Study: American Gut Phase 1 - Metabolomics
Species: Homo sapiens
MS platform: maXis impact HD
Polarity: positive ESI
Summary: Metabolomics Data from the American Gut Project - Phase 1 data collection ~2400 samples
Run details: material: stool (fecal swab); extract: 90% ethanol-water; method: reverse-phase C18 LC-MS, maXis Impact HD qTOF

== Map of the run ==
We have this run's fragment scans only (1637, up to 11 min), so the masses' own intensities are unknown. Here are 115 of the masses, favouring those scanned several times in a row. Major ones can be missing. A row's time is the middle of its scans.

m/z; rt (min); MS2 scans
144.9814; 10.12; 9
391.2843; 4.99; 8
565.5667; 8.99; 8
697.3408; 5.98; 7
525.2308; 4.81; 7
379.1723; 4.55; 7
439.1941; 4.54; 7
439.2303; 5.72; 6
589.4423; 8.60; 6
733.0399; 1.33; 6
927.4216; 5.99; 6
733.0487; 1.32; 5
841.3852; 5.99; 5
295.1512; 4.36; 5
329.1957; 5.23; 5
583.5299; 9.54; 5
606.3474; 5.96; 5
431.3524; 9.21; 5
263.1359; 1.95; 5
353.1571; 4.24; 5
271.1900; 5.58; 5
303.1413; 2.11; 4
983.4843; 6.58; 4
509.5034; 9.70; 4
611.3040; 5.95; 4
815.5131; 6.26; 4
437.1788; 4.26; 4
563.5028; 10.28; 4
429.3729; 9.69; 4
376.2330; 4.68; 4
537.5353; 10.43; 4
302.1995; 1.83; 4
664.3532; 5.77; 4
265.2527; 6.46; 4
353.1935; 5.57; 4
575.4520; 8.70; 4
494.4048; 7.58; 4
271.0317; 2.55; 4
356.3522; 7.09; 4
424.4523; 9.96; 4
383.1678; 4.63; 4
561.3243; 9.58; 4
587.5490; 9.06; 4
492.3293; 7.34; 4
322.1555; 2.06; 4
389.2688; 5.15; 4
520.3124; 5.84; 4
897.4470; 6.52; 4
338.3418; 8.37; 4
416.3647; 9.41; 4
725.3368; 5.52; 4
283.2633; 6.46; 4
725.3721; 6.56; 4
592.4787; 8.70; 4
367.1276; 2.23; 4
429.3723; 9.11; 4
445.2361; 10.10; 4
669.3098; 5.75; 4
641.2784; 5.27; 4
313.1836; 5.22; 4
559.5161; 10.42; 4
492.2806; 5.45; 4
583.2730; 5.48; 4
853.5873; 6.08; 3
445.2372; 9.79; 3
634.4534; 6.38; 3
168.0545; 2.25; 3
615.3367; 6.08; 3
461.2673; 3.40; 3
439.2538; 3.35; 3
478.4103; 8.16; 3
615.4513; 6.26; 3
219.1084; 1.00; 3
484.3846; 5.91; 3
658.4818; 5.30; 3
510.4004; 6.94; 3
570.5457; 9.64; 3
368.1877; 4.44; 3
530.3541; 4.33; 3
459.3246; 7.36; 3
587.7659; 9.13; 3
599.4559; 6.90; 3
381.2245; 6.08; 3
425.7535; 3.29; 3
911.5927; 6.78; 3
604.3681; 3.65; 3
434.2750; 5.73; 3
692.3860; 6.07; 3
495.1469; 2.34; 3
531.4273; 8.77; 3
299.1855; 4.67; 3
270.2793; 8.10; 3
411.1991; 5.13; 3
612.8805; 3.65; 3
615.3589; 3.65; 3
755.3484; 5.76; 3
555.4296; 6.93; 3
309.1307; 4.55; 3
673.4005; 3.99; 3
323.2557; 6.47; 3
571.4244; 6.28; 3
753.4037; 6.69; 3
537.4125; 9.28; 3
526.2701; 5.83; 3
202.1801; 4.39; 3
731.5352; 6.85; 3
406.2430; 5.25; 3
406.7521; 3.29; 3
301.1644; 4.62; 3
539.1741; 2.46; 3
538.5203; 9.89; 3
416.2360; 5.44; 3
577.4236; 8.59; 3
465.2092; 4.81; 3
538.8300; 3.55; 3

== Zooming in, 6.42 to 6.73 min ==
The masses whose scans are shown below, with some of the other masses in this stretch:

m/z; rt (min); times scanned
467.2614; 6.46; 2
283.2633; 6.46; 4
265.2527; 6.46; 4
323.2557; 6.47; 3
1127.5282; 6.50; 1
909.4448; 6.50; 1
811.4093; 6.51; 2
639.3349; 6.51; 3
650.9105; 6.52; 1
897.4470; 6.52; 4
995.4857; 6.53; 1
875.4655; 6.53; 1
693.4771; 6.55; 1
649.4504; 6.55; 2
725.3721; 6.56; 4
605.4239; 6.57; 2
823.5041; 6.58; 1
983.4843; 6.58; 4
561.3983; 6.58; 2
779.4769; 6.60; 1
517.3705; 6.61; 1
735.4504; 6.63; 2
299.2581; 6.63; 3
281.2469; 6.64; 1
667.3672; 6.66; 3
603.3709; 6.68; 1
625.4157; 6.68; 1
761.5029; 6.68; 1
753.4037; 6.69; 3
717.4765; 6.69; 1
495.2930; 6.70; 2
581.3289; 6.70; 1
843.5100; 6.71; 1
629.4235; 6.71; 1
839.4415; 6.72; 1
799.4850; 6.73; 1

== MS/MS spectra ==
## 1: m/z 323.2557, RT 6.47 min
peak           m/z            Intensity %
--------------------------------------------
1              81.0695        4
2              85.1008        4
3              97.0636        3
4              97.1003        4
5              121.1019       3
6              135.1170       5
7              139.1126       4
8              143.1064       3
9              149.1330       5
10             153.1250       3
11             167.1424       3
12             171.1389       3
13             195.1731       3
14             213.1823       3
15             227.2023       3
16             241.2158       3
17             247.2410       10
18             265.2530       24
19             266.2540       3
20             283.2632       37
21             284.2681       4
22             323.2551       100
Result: Best ion formula, uncertain: C18H36NaO3+. (p = 0.85).
Peak assignments:
  323.2551 = precursor
  283.2632 = C18H35O2+ (HNaO lost)
  265.2530 = C18H33O+
  247.2410 = C18H31+
  241.2158 = C15H29O2+ (C3H7NaO lost)
  195.1731 = C13H23O+
  167.1424 = C11H19O+
  153.1250 = C8H18NaO+
  149.1330 = C11H17+
  143.1064 = C8H15O2+
  135.1170 = C10H15+
  121.1019 = C9H13+
  97.1003 = C7H13+
  97.0636 = C6H9O+
  85.1008 = C6H13+
  81.0695 = C6H9+

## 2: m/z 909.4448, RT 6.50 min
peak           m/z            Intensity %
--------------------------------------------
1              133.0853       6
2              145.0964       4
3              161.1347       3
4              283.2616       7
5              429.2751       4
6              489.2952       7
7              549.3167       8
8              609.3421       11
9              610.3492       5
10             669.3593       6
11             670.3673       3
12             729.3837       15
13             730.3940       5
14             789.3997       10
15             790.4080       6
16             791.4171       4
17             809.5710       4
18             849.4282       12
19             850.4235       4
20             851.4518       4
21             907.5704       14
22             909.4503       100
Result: Best ion formula, uncertain: C44H70NaO18+. (p = 0.88).
Peak assignments:
  909.4503 = precursor
  849.4282 = C44H65O16+
  670.3673 = C36H55NaO10+•
  669.3593 = C36H54NaO10+
  549.3167 = C32H46NaO6+
  489.2952 = C30H42NaO4+
  429.2751 = C28H38NaO2+
  283.2616 = C18H35O2+

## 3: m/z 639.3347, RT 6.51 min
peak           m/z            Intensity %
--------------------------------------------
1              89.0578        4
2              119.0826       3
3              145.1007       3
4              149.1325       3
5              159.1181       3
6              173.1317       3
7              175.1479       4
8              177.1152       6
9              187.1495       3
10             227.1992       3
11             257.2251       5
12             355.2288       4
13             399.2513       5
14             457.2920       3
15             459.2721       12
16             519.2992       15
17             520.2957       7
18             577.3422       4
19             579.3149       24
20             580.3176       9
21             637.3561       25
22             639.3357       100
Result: Best ion formula, uncertain: C31H52NaO12+. A better scan would help confirm this. (p = 0.78).
Peak assignments:
  639.3357 = precursor
  459.2721 = C25H40NaO6+
  399.2513 = C23H36NaO4+
  257.2251 = C19H29+
  227.1992 = C14H27O2+
  175.1479 = C13H19+
  173.1317 = C13H17+
  149.1325 = C11H17+
  145.1007 = C11H13+

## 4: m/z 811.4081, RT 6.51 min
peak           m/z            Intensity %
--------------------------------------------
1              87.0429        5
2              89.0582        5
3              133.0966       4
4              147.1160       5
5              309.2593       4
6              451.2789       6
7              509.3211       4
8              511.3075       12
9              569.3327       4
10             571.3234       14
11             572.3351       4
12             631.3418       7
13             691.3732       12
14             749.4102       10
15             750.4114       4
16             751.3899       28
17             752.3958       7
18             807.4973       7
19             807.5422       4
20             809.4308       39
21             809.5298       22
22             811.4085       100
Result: Best ion formula, uncertain: C41H63O16+. A better scan would help confirm this.

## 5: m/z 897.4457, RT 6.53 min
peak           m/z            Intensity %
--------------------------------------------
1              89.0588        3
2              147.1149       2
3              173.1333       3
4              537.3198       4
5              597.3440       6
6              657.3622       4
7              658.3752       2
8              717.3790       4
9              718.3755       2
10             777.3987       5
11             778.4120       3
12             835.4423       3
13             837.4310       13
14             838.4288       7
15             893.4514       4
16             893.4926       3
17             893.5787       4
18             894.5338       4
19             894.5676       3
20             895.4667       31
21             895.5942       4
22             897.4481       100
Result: Best ion formula, uncertain: C43H70NaO18+. A better scan would help confirm this.

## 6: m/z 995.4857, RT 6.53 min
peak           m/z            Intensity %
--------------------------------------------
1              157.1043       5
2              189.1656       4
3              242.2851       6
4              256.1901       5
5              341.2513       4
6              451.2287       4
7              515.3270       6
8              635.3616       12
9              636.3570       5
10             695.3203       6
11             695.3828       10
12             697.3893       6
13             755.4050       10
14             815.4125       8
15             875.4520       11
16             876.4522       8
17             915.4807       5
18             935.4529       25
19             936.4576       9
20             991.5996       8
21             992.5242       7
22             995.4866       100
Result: Ion formula C48H76NaO20+; adduct and structure open. A better scan would help confirm this.

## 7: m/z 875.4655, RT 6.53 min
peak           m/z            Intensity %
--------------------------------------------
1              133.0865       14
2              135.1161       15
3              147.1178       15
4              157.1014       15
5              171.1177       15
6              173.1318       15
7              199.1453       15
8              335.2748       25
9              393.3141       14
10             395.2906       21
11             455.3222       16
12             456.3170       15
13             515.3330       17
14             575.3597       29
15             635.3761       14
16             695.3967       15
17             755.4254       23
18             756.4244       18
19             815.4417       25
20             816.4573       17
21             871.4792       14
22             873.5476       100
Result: Best ion formula, uncertain: C43H71O18+. A better scan would help confirm this.

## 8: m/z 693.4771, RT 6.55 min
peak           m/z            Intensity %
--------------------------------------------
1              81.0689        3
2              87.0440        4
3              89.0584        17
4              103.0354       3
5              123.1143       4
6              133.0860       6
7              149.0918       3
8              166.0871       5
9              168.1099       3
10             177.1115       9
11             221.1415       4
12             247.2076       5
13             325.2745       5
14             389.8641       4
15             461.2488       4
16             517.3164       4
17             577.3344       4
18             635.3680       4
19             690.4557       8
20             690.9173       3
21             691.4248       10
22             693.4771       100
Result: Best ion formula, uncertain: C36H69O12+. A better scan would help confirm this.

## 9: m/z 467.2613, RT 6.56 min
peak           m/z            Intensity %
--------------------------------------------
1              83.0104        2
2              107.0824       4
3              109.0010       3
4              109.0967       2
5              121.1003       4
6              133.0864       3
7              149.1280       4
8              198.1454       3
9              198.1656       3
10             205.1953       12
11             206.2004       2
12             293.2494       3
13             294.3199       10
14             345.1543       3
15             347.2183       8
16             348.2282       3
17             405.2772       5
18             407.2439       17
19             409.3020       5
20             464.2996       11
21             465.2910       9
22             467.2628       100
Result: Best ion formula, uncertain: C23H40NaO8+.

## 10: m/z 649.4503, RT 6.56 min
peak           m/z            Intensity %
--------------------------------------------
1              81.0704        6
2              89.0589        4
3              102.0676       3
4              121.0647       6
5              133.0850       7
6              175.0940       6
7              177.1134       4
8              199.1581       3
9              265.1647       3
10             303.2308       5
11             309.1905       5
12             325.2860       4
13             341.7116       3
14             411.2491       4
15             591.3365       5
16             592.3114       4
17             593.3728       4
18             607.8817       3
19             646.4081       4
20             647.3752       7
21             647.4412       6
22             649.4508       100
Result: Best ion formula, uncertain: C32H66NaO11+. A better scan would help confirm this.

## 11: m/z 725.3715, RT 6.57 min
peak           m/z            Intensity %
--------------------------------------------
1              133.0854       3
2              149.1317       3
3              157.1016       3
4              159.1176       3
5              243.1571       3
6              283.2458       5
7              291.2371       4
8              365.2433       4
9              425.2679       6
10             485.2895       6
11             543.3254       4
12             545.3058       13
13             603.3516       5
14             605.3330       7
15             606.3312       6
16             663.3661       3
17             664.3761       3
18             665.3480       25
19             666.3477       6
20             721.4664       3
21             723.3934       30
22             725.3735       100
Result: Best ion formula, uncertain: C35H58NaO14+. A better scan would help confirm this. (p = 0.81).
Peak assignments:
  725.3735 = precursor
  665.3480 = C33H54NaO12+ (C2H4O2 lost)
  663.3661 = C34H56NaO11+ (CH2O3 lost)
  605.3330 = C33H49O10+
  545.3058 = C29H46NaO8+
  543.3254 = C30H48NaO7+
  425.2679 = C25H38NaO4+
  365.2433 = C23H34NaO2+
  157.1016 = C12H13+
  149.1317 = C11H17+

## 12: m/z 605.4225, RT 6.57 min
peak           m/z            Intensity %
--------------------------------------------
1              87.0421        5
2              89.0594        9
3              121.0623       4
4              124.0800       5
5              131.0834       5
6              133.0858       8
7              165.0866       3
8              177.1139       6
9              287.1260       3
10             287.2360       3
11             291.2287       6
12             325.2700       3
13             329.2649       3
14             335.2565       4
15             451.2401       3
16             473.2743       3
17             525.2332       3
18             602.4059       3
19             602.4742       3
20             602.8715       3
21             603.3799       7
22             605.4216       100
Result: Best ion formula, uncertain: C30H62NaO10+. A better scan would help confirm this.

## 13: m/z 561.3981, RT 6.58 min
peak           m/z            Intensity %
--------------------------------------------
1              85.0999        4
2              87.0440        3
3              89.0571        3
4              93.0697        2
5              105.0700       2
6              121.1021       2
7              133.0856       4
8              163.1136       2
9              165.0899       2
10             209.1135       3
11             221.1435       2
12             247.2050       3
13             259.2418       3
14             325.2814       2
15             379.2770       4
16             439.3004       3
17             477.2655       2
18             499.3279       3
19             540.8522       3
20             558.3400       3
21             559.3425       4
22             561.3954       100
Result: Best ion formula, uncertain: C28H58NaO9+.

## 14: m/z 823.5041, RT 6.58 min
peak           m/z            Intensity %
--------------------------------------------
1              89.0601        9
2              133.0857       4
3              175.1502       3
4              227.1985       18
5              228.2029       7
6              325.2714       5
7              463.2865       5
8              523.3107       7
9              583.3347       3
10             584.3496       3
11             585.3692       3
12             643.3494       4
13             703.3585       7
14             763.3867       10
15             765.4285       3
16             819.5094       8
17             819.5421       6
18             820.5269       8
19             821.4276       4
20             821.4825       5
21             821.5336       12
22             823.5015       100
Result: Ion formula C39H76NaO16+; adduct and structure open. This ion alone may not settle the call.

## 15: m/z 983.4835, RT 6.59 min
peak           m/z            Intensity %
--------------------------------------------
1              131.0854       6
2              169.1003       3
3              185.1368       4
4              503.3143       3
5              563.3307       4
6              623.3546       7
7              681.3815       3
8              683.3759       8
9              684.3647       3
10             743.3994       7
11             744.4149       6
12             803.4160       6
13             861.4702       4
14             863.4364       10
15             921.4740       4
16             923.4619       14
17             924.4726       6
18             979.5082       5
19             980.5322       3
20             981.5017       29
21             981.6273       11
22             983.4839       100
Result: Best ion formula, uncertain: C47H76NaO20+. (p = 0.59).
Peak assignments:
  983.4839 = precursor
  803.4160 = C41H64NaO14+
  684.3647 = C33H57NaO13+•
  683.3759 = C37H56NaO10+
  623.3546 = C35H52NaO8+
  563.3307 = C33H48NaO6+
  169.1003 = C13H13+
  131.0854 = C10H11+

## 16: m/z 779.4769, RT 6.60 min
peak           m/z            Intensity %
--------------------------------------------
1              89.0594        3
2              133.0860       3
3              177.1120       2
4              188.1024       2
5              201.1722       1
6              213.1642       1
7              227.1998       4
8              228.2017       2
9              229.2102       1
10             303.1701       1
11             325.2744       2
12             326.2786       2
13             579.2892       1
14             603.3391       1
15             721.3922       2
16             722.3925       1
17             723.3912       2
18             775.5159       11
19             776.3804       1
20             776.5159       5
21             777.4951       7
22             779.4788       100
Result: By mass alone: 89.0594 C4H9O2+. Formula: undetermined. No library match.

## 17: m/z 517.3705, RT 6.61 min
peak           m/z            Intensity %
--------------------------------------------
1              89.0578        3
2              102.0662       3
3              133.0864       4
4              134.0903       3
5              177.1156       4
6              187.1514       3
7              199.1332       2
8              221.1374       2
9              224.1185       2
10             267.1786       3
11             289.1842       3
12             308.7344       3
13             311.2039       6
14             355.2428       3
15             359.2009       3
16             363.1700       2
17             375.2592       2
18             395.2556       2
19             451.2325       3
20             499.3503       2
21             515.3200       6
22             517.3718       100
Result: Best ion formula, uncertain: C26H54NaO8+. This ion alone may not settle the call.

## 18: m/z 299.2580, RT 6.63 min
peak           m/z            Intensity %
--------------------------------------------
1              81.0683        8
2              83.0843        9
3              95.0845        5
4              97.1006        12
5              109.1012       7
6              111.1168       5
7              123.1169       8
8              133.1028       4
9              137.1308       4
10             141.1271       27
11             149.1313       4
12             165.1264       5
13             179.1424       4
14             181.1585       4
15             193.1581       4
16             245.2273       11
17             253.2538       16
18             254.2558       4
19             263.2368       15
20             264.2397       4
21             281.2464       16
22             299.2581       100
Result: Ion C18H35O3+, likely [M+H]+ of C18H34O3; structure open. (p = 0.88).
Peak assignments:
  299.2581 = precursor
  281.2464 = C18H33O2+ (H2O lost)
  263.2368 = C18H31O+ (2 H2O lost)
  245.2273 = C18H29+ (3 H2O lost)
  181.1585 = C12H21O+
  149.1313 = C11H17+
  141.1271 = C9H17O+
  123.1169 = C9H15+
  111.1168 = C8H15+
  109.1012 = C8H13+
  97.1006 = C7H13+
  95.0845 = C7H11+
Chance of each structure for C18H34O3 [M+H]+:
  0.26 10-Oxooctadecanoic acid, CCCCCCCCC(=O)CCCCCCCCC(=O)O
  0.05 FA 18:1+1O, CCCCCCCCC1OC1CCCCCCCC(=O)O
  0.69 other

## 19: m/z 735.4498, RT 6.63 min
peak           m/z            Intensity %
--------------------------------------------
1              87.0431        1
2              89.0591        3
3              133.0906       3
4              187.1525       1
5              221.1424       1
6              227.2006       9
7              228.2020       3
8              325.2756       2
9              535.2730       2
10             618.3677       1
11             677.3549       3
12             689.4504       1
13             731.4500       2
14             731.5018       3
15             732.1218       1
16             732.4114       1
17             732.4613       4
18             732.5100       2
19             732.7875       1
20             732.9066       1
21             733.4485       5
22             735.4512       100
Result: Best ion formula, uncertain: C35H68NaO14+. This ion alone may not settle the call.

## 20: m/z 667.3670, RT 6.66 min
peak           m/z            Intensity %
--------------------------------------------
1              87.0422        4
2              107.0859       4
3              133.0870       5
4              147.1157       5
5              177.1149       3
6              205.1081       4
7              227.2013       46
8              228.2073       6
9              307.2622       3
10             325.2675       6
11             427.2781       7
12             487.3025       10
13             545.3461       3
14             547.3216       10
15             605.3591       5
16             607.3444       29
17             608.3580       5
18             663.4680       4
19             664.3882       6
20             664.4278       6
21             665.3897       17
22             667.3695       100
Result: Neutral losses: C2H4O2 to 607.3444, C6H12O6 to 487.3025. By mass alone: 147.1157 C11H15+, 107.0859 C8H11+. Formula: undetermined. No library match.

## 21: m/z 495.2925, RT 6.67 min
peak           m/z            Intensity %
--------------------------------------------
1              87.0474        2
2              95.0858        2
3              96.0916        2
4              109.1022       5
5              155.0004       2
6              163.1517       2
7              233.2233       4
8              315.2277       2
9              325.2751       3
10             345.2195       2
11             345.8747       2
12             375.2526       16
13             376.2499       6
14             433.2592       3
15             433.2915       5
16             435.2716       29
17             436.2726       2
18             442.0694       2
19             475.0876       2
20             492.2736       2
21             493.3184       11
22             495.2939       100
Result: Best ion formula, uncertain: C25H44NaO8+. (p = 0.83).
Peak assignments:
  495.2939 = precursor
  435.2716 = C23H40NaO6+ (C2H4O2 lost)
  433.2915 = C24H42NaO5+ (CH2O3 lost)
  375.2526 = C23H35O4+
  315.2277 = C19H32NaO2+
  95.0858 = C7H11+

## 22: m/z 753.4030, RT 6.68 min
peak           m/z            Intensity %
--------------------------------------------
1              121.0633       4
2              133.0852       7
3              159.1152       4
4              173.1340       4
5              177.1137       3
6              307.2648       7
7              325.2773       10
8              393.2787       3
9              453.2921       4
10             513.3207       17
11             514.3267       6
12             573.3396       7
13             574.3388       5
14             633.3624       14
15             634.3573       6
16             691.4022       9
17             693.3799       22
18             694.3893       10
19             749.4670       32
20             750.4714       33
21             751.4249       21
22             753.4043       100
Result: Neutral losses: C2H4O2 to 693.3799, C6H12O6 to 573.3396. Formula: undetermined. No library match.

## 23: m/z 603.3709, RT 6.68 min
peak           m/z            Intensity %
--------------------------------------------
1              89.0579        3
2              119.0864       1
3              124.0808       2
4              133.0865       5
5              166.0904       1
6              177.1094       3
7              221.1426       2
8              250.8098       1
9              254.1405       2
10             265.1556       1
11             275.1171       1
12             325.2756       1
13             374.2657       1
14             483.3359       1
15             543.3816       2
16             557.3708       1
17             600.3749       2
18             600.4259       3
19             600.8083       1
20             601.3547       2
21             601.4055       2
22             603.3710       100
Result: Best ion formula, uncertain: C29H56NaO11+. This ion alone may not settle the call.

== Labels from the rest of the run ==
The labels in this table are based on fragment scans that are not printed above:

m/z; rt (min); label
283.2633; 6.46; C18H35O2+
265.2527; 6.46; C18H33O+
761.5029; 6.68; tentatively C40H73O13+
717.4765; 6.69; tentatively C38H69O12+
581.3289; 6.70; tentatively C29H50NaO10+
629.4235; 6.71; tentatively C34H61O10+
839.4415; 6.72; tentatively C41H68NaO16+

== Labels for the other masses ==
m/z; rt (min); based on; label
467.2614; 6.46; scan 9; tentatively C23H40NaO8+
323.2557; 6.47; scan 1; tentatively C18H36NaO3+
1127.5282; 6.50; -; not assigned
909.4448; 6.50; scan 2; tentatively C44H70NaO18+
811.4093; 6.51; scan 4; tentatively C41H63O16+
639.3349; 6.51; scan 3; tentatively C31H52NaO12+
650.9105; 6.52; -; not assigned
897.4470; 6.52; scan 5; tentatively C43H70NaO18+
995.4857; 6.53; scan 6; probably C48H76NaO20+
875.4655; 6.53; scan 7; tentatively C43H71O18+
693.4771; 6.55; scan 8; tentatively C36H69O12+, in a PEG-type series, so probably a contaminant
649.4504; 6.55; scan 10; tentatively C32H66NaO11+, in a PEG-type series, so probably a contaminant
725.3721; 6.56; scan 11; tentatively C35H58NaO14+
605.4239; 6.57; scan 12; tentatively C30H62NaO10+, in a PEG-type series, so probably a contaminant
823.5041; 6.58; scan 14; probably C39H76NaO16+
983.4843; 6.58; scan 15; tentatively C47H76NaO20+
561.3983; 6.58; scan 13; tentatively C28H58NaO9+, in a PEG-type series, so probably a contaminant
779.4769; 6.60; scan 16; not assigned
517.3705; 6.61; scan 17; tentatively C26H54NaO8+, in a PEG-type series, so probably a contaminant
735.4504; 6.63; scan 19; tentatively C35H68NaO14+
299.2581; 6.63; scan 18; probably C18H34O3 [M+H]+
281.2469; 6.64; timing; probably [M+H-H2O]+ of the molecule that gives 299.2581 (C18H34O3)
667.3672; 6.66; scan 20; not assigned
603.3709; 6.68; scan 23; tentatively C29H56NaO11+
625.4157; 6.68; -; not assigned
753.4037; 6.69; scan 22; not assigned
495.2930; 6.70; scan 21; tentatively C25H44NaO8+
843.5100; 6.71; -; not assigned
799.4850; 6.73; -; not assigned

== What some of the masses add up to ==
- At 6.63 min, 2 masses probably come from one molecule, C18H34O3: 299.2581 [M+H]+ and 281.2469 [M+H-H2O]+.